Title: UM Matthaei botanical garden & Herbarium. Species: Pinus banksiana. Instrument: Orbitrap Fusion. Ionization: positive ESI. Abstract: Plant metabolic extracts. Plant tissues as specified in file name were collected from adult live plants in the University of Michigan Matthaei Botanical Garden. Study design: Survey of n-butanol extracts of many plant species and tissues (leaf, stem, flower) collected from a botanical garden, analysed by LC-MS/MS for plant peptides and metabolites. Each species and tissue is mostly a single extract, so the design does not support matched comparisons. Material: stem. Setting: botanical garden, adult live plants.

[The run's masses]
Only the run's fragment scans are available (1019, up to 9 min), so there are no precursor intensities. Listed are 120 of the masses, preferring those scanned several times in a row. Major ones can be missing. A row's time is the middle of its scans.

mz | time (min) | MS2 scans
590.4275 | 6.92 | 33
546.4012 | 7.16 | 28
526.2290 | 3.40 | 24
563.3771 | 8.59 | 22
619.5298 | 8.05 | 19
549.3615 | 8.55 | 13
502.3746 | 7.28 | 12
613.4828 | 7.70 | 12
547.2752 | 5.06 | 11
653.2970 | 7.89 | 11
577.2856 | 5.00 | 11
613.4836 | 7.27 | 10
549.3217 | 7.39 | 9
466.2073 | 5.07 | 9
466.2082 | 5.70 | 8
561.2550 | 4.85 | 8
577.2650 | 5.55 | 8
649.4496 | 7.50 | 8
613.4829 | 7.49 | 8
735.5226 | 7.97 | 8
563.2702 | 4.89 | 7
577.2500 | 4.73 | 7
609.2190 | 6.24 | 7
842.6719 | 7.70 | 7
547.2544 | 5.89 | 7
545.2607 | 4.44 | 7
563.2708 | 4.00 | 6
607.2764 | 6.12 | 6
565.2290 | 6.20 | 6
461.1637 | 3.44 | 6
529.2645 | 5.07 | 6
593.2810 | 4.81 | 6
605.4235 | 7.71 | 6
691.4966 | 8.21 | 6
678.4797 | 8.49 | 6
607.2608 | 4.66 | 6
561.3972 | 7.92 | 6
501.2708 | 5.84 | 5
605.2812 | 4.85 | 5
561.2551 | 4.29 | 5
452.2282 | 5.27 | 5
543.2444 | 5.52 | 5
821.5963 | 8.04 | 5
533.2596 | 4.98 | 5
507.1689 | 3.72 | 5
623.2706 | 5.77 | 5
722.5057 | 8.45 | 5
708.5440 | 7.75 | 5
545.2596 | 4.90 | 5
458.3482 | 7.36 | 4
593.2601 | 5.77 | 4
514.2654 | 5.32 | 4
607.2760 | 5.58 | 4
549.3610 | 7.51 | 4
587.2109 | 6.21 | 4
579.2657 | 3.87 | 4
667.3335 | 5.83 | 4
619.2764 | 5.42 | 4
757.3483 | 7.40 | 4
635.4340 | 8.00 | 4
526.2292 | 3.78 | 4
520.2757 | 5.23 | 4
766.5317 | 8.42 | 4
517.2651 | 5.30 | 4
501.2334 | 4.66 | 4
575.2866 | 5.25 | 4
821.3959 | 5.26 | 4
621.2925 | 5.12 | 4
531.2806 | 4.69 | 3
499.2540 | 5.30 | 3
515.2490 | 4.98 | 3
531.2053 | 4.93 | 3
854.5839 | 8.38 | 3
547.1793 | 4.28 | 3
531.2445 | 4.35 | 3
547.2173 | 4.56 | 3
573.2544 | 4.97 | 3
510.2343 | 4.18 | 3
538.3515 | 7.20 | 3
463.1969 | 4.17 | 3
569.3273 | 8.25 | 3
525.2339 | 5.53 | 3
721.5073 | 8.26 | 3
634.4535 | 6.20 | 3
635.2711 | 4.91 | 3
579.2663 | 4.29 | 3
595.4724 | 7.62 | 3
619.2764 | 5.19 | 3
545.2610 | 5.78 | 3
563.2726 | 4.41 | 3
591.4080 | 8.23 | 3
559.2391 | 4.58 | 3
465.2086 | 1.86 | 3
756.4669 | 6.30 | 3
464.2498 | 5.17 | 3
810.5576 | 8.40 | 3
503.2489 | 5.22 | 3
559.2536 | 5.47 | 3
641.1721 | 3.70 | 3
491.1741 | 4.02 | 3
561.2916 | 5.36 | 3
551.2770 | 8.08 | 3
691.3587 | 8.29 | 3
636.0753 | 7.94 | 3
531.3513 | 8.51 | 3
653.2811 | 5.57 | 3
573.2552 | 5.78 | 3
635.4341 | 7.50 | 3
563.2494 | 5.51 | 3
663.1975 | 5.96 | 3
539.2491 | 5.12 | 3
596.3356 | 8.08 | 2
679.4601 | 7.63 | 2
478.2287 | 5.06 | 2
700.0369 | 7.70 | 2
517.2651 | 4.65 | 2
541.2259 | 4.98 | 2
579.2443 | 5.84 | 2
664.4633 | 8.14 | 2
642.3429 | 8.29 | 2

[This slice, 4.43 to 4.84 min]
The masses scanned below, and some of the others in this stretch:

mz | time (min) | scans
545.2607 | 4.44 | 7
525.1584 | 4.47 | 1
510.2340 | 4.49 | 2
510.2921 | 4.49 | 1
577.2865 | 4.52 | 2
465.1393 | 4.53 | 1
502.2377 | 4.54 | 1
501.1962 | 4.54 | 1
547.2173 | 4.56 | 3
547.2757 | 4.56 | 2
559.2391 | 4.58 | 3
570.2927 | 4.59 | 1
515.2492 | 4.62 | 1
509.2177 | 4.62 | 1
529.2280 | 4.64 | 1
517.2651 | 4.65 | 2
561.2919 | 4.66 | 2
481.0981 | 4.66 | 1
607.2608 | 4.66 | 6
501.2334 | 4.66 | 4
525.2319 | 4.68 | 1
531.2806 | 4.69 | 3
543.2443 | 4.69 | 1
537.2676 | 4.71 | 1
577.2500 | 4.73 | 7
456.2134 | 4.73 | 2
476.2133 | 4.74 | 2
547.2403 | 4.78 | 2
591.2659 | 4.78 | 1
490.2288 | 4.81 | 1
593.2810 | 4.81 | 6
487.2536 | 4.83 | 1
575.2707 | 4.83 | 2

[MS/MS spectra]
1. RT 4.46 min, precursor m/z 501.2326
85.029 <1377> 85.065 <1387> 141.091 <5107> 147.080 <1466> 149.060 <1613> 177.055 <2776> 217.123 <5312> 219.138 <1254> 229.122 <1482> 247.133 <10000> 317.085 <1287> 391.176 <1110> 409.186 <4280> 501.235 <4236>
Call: Best ion formula, uncertain: C24H37O11+. Estimated probability 0.51.

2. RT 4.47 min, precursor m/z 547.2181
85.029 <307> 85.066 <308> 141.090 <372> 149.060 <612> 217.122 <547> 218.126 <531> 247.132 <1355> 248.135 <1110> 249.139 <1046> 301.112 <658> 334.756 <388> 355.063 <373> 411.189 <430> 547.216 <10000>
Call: Fragments with one fitting formula: 85.066 C5H9O+, 85.029 C4H5O2+.

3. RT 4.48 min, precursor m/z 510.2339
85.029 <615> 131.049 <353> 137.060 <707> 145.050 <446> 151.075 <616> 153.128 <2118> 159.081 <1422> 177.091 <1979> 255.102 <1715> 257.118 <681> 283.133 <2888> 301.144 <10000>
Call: [M+NH4]+ of C25H32O10; a weak lead is COc1cc(C2Oc3c(OC)cc(CCCO)cc3C2COC2OC(CO)C(O)C2O)ccc1O or something close to it. Estimated probability 0.52. Class: 2-arylbenzofuran flavonoids.

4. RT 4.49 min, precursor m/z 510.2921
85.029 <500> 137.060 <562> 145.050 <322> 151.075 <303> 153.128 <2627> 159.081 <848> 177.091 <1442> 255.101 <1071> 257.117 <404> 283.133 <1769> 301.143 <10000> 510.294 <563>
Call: Best ion formula, uncertain: C23H44NO11+. A better scan would help confirm this. Much of the strong signal is not assigned to this ion.

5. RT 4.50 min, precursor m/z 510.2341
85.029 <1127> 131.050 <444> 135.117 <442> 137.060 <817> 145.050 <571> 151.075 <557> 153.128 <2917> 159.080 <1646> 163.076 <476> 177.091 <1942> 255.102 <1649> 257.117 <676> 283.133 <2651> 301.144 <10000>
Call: [M+NH4]+ of C25H32O10; a weak lead is COc1cc(C2Oc3c(OC)cc(CCCO)cc3C2COC2OC(CO)C(O)C2O)ccc1O or something close to it. Estimated probability 0.52. Class: 2-arylbenzofuran flavonoids.

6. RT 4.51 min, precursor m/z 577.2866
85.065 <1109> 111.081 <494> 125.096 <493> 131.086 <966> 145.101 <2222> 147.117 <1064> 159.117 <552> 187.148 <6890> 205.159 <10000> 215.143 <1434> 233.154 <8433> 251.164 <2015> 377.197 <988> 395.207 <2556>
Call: Best ion formula, uncertain: C27H45O13+. Estimated probability 0.79.

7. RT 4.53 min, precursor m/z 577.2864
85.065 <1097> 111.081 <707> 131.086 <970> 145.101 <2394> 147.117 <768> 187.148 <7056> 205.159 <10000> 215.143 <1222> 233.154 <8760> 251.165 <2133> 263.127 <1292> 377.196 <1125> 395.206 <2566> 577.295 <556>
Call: Best ion formula, uncertain: C27H45O13+. Estimated probability 0.79.

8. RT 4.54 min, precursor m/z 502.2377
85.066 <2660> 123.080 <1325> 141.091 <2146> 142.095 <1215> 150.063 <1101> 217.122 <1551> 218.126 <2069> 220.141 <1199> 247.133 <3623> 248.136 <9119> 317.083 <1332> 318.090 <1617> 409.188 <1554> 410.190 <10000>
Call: Fragments with one fitting formula: 141.091 C8H13O2+, 85.066 C5H9O+. Ranked ion formulas (unconfirmed): C26H36N3O5S+ 0.11.

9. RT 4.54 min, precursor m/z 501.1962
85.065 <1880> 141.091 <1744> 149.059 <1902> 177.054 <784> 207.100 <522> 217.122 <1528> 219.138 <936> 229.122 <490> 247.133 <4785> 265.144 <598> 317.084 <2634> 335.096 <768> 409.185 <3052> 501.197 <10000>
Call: Best ion formula, uncertain: C23H33O12+. Estimated probability 0.58.

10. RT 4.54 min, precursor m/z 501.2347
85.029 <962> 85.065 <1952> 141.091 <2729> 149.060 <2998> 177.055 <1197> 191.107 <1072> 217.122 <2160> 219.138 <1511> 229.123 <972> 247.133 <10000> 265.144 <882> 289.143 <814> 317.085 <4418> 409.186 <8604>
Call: Best ion formula, uncertain: C24H37O11+. Estimated probability 0.51.

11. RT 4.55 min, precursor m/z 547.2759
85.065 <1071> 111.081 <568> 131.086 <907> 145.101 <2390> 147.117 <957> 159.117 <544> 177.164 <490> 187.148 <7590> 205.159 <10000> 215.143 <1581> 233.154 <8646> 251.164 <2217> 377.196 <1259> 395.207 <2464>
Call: Best ion formula, uncertain: C26H43O12+. Estimated probability 0.81.

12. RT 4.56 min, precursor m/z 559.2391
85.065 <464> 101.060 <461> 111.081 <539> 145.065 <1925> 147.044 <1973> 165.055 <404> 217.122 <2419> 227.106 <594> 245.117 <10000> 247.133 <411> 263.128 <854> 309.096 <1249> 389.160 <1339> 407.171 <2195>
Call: Composition C26H39O13+; not identified further. Estimated probability 0.99.

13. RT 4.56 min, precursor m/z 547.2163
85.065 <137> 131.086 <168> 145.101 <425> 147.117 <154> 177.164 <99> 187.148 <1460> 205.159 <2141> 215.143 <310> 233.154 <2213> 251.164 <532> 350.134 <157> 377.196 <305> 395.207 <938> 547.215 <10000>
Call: Best ion formula, uncertain: C26H36NaO11+. Another ion of the same compound would help confirm this. Estimated probability 0.59.

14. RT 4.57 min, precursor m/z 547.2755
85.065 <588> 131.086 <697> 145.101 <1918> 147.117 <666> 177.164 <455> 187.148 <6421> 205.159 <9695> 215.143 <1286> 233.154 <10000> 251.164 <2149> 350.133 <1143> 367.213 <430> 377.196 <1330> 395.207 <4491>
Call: Best ion formula, uncertain: C26H43O12+. Estimated probability 0.81.

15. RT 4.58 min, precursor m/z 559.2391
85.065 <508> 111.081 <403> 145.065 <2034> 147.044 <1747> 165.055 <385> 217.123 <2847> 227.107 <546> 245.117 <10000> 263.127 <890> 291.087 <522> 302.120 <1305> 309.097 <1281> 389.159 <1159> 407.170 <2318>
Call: Composition C26H39O13+; not identified further. Estimated probability 0.99.

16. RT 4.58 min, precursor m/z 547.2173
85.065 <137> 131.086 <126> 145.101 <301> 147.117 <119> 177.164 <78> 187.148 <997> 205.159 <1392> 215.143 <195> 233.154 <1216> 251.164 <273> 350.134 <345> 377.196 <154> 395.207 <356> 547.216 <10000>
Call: Best ion formula, uncertain: C26H36NaO11+. Another ion of the same compound would help confirm this. Estimated probability 0.50.

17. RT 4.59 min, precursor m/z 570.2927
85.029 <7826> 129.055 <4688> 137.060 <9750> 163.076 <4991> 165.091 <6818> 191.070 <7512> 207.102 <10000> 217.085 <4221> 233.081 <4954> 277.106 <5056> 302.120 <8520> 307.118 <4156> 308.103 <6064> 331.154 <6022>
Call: Composition C28H44NO11+; not identified further. Estimated probability 0.94.

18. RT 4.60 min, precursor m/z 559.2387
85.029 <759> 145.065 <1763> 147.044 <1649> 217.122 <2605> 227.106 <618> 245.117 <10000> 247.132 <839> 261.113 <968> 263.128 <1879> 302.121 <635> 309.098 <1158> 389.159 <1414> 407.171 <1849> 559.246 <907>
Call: Composition C26H39O13+; not identified further. Estimated probability 0.99.

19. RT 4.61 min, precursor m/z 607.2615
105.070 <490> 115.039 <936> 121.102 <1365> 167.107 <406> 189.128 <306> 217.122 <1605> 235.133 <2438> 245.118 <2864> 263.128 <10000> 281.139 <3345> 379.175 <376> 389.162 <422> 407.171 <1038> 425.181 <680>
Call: Likely formula C27H42O15 ([M+H]+, ion C27H43O15+). Estimated probability 0.75.

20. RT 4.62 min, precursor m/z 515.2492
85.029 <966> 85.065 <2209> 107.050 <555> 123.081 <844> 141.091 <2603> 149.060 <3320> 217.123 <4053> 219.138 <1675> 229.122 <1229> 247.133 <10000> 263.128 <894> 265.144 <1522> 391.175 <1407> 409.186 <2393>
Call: Best ion formula, uncertain: C25H39O11+. Estimated probability 0.74.

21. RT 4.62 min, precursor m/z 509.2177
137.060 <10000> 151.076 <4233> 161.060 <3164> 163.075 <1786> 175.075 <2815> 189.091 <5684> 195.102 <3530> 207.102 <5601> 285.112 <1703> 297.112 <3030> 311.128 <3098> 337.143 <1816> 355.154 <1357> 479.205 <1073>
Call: Likely formula C29H32O8 ([M+H]+, ion C29H33O8+). Estimated probability 0.84.

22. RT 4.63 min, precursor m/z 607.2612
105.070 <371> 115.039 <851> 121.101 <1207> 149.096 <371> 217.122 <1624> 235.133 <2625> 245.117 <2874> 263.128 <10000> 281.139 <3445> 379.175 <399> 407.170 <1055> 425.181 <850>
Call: Likely formula C27H42O15 ([M+H]+, ion C27H43O15+). Estimated probability 0.75.

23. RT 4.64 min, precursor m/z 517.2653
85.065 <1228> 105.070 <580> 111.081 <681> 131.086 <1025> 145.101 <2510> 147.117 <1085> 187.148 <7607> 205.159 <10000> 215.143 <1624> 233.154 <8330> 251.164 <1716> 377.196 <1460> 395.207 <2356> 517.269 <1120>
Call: Likely formula C25H40O11 ([M+H]+, ion C25H41O11+). Estimated probability 0.79.

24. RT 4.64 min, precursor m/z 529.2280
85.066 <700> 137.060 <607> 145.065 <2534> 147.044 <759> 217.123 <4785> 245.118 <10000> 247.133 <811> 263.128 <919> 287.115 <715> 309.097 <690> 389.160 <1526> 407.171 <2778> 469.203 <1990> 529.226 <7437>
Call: Best ion formula, uncertain: C25H37O12+. Estimated probability 0.90.

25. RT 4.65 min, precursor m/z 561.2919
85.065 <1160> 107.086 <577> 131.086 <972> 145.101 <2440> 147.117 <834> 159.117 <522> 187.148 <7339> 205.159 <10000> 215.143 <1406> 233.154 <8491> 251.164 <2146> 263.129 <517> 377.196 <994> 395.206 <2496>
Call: Best ion formula, uncertain: C27H45O12+. Estimated probability 0.79.

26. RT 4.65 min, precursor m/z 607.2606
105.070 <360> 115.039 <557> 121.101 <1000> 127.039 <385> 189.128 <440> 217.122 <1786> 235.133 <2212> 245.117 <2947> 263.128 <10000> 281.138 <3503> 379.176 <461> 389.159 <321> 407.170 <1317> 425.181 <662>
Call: Likely formula C27H42O15 ([M+H]+, ion C27H43O15+). Estimated probability 0.75.

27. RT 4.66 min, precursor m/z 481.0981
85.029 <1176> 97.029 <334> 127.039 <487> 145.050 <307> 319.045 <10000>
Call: Putatively Myricetin-3-O-galactoside (C21H20O13, [M+H]+): c1c(O)cc2oc(-c3cc(O)c(O)c(O)c3)c(OC3OC(CO)C(O)C(O)C3O)c(=O)c2c1O A positional isomer or stereoisomer could give the same spectrum. Belongs to Phenylpropanoids and polyketides / Flavonoids.

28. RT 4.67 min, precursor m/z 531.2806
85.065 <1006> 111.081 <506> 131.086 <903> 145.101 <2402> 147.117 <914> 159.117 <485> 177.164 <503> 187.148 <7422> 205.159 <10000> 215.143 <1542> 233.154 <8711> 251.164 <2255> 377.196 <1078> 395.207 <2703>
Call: Likely formula C26H42O11 ([M+H]+, ion C26H43O11+). Estimated probability 0.83.

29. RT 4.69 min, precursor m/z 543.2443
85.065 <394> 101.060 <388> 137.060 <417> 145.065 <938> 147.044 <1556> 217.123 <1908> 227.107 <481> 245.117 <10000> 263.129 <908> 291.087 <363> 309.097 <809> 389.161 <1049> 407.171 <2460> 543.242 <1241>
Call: Likely formula C26H38O12 ([M+H]+, ion C26H39O12+). Estimated probability 0.78.

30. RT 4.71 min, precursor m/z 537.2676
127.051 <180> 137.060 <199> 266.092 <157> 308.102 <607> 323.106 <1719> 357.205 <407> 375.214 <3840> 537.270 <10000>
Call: Neutral losses: C6H10O5 to 375.214, C6H12O6 to 357.205. Best ion formula, uncertain: C26H42NaO10+. Estimated probability 0.81.
Ranked candidates for C26H42O10 [M+Na]+: CC12CCC3C(CC(O)C4C(C)(C(=O)O)CCCC34C)(C1)OC2COC1OC(CO)C(O)C(O)C1O: 0.14 | CC1(CCOC2OC(CO)C(O)C(O)C2O)CCC2C(C1)OC(=O)CC1C(C)(C(=O)O)CCCC21C: 0.05 | CC1(CCOC2OC(CO)C(O)C(O)C2O)CCC2C(CC(=O)OC3CCC(C)(C(=O)O)CC32C)C1: 0.04 | other: 0.77

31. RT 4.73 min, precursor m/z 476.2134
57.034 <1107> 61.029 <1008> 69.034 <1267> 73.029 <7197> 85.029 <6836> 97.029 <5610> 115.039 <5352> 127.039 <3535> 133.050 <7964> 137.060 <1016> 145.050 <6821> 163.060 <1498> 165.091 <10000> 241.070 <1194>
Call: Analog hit: Phenylethyl primeveroside | OC1COC(OCC2OC(OCCc3ccccc3)C(O)C(O)C2O)C(O)C1O | [M+NH4]+ | delta +42.0106 | +C2H2O. Formula C21H30O11, [M+NH4]+. The scaffold is a hypothesis.

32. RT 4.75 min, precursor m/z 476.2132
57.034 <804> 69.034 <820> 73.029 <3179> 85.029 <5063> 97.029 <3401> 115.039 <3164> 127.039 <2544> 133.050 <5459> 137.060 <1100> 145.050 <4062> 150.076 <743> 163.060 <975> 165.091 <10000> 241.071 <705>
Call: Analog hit: Phenylethyl primeveroside | OC1COC(OCC2OC(OCCc3ccccc3)C(O)C(O)C2O)C(O)C1O | [M+NH4]+ | delta +42.0106 | +C2H2O. Likely C21H30O11, observed as [M+NH4]+. The formula is firmer than the structure.

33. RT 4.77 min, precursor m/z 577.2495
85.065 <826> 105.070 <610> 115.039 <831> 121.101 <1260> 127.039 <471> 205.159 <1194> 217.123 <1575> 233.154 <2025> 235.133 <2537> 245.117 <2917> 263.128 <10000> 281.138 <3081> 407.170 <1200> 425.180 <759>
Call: Composition C26H41O14+; not identified further. Estimated probability 0.93.

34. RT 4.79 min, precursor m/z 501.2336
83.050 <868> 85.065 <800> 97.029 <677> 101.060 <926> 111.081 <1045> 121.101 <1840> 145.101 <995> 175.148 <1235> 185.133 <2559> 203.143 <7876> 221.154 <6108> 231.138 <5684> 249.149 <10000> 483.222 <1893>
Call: Composition C24H37O11+; not identified further. Estimated probability 0.96.

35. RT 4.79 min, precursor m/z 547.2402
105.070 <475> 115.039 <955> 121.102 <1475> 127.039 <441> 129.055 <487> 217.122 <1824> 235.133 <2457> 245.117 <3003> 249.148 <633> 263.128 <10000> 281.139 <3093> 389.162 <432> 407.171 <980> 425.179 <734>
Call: Fragments with one fitting formula: 121.102 C9H13+, 115.039 C5H7O3+.

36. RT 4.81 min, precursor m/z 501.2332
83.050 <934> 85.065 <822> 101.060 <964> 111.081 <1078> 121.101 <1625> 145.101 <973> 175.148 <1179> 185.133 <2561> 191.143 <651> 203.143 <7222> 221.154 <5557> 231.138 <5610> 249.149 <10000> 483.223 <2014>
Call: Composition C24H37O11+; not identified further. Estimated probability 0.96.

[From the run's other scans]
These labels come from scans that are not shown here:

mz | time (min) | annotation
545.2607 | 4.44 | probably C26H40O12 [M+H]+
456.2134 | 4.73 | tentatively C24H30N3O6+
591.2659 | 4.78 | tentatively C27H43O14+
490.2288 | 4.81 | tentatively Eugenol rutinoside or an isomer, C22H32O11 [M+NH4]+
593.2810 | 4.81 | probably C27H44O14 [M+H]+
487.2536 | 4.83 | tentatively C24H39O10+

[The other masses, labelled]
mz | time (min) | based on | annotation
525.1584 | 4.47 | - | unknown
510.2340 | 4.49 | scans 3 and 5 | tentatively COc1cc(C2Oc3c(OC)cc(CCCO)cc3C2COC2OC(CO)C(O)C2O)ccc1O or an isomer, C25H32O10 [M+NH4]+
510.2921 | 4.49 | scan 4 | tentatively C23H44NO11+ (the spectrum may be mixed)
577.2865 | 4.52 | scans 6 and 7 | tentatively C27H45O13+
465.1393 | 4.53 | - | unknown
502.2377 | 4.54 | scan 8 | unknown
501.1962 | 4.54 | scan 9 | tentatively C23H33O12+
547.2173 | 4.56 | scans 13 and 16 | tentatively C26H36NaO11+
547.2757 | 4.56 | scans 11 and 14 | tentatively C26H43O12+
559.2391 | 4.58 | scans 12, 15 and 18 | C26H39O13+
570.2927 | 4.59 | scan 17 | C28H44NO11+
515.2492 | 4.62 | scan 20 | tentatively C25H39O11+
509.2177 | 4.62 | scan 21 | probably C29H32O8 [M+H]+
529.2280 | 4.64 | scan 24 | tentatively C25H37O12+
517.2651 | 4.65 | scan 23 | probably C25H40O11 [M+H]+
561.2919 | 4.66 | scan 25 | tentatively C27H45O12+
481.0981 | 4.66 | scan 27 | putatively Myricetin-3-O-galactoside or an isomer, C21H20O13 [M+H]+
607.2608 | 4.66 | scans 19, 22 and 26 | probably C27H42O15 [M+H]+
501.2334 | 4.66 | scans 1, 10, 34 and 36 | tentatively C24H37O11+
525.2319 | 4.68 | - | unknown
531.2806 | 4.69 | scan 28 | probably C26H42O11 [M+H]+
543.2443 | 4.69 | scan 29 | probably C26H38O12 [M+H]+
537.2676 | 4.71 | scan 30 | tentatively C26H42NaO10+
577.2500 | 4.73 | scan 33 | C26H41O14+
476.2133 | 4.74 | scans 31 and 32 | probably C21H30O11 [M+NH4]+
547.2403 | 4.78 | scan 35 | unknown
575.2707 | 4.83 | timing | probably [M+H-H2O]+ of the molecule that gives 593.2810 (C27H44O14)

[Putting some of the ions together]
- At 4.81 min, 2 masses probably come from one molecule, C27H44O14: 593.2810 [M+H]+ and 575.2707 [M+H-H2O]+.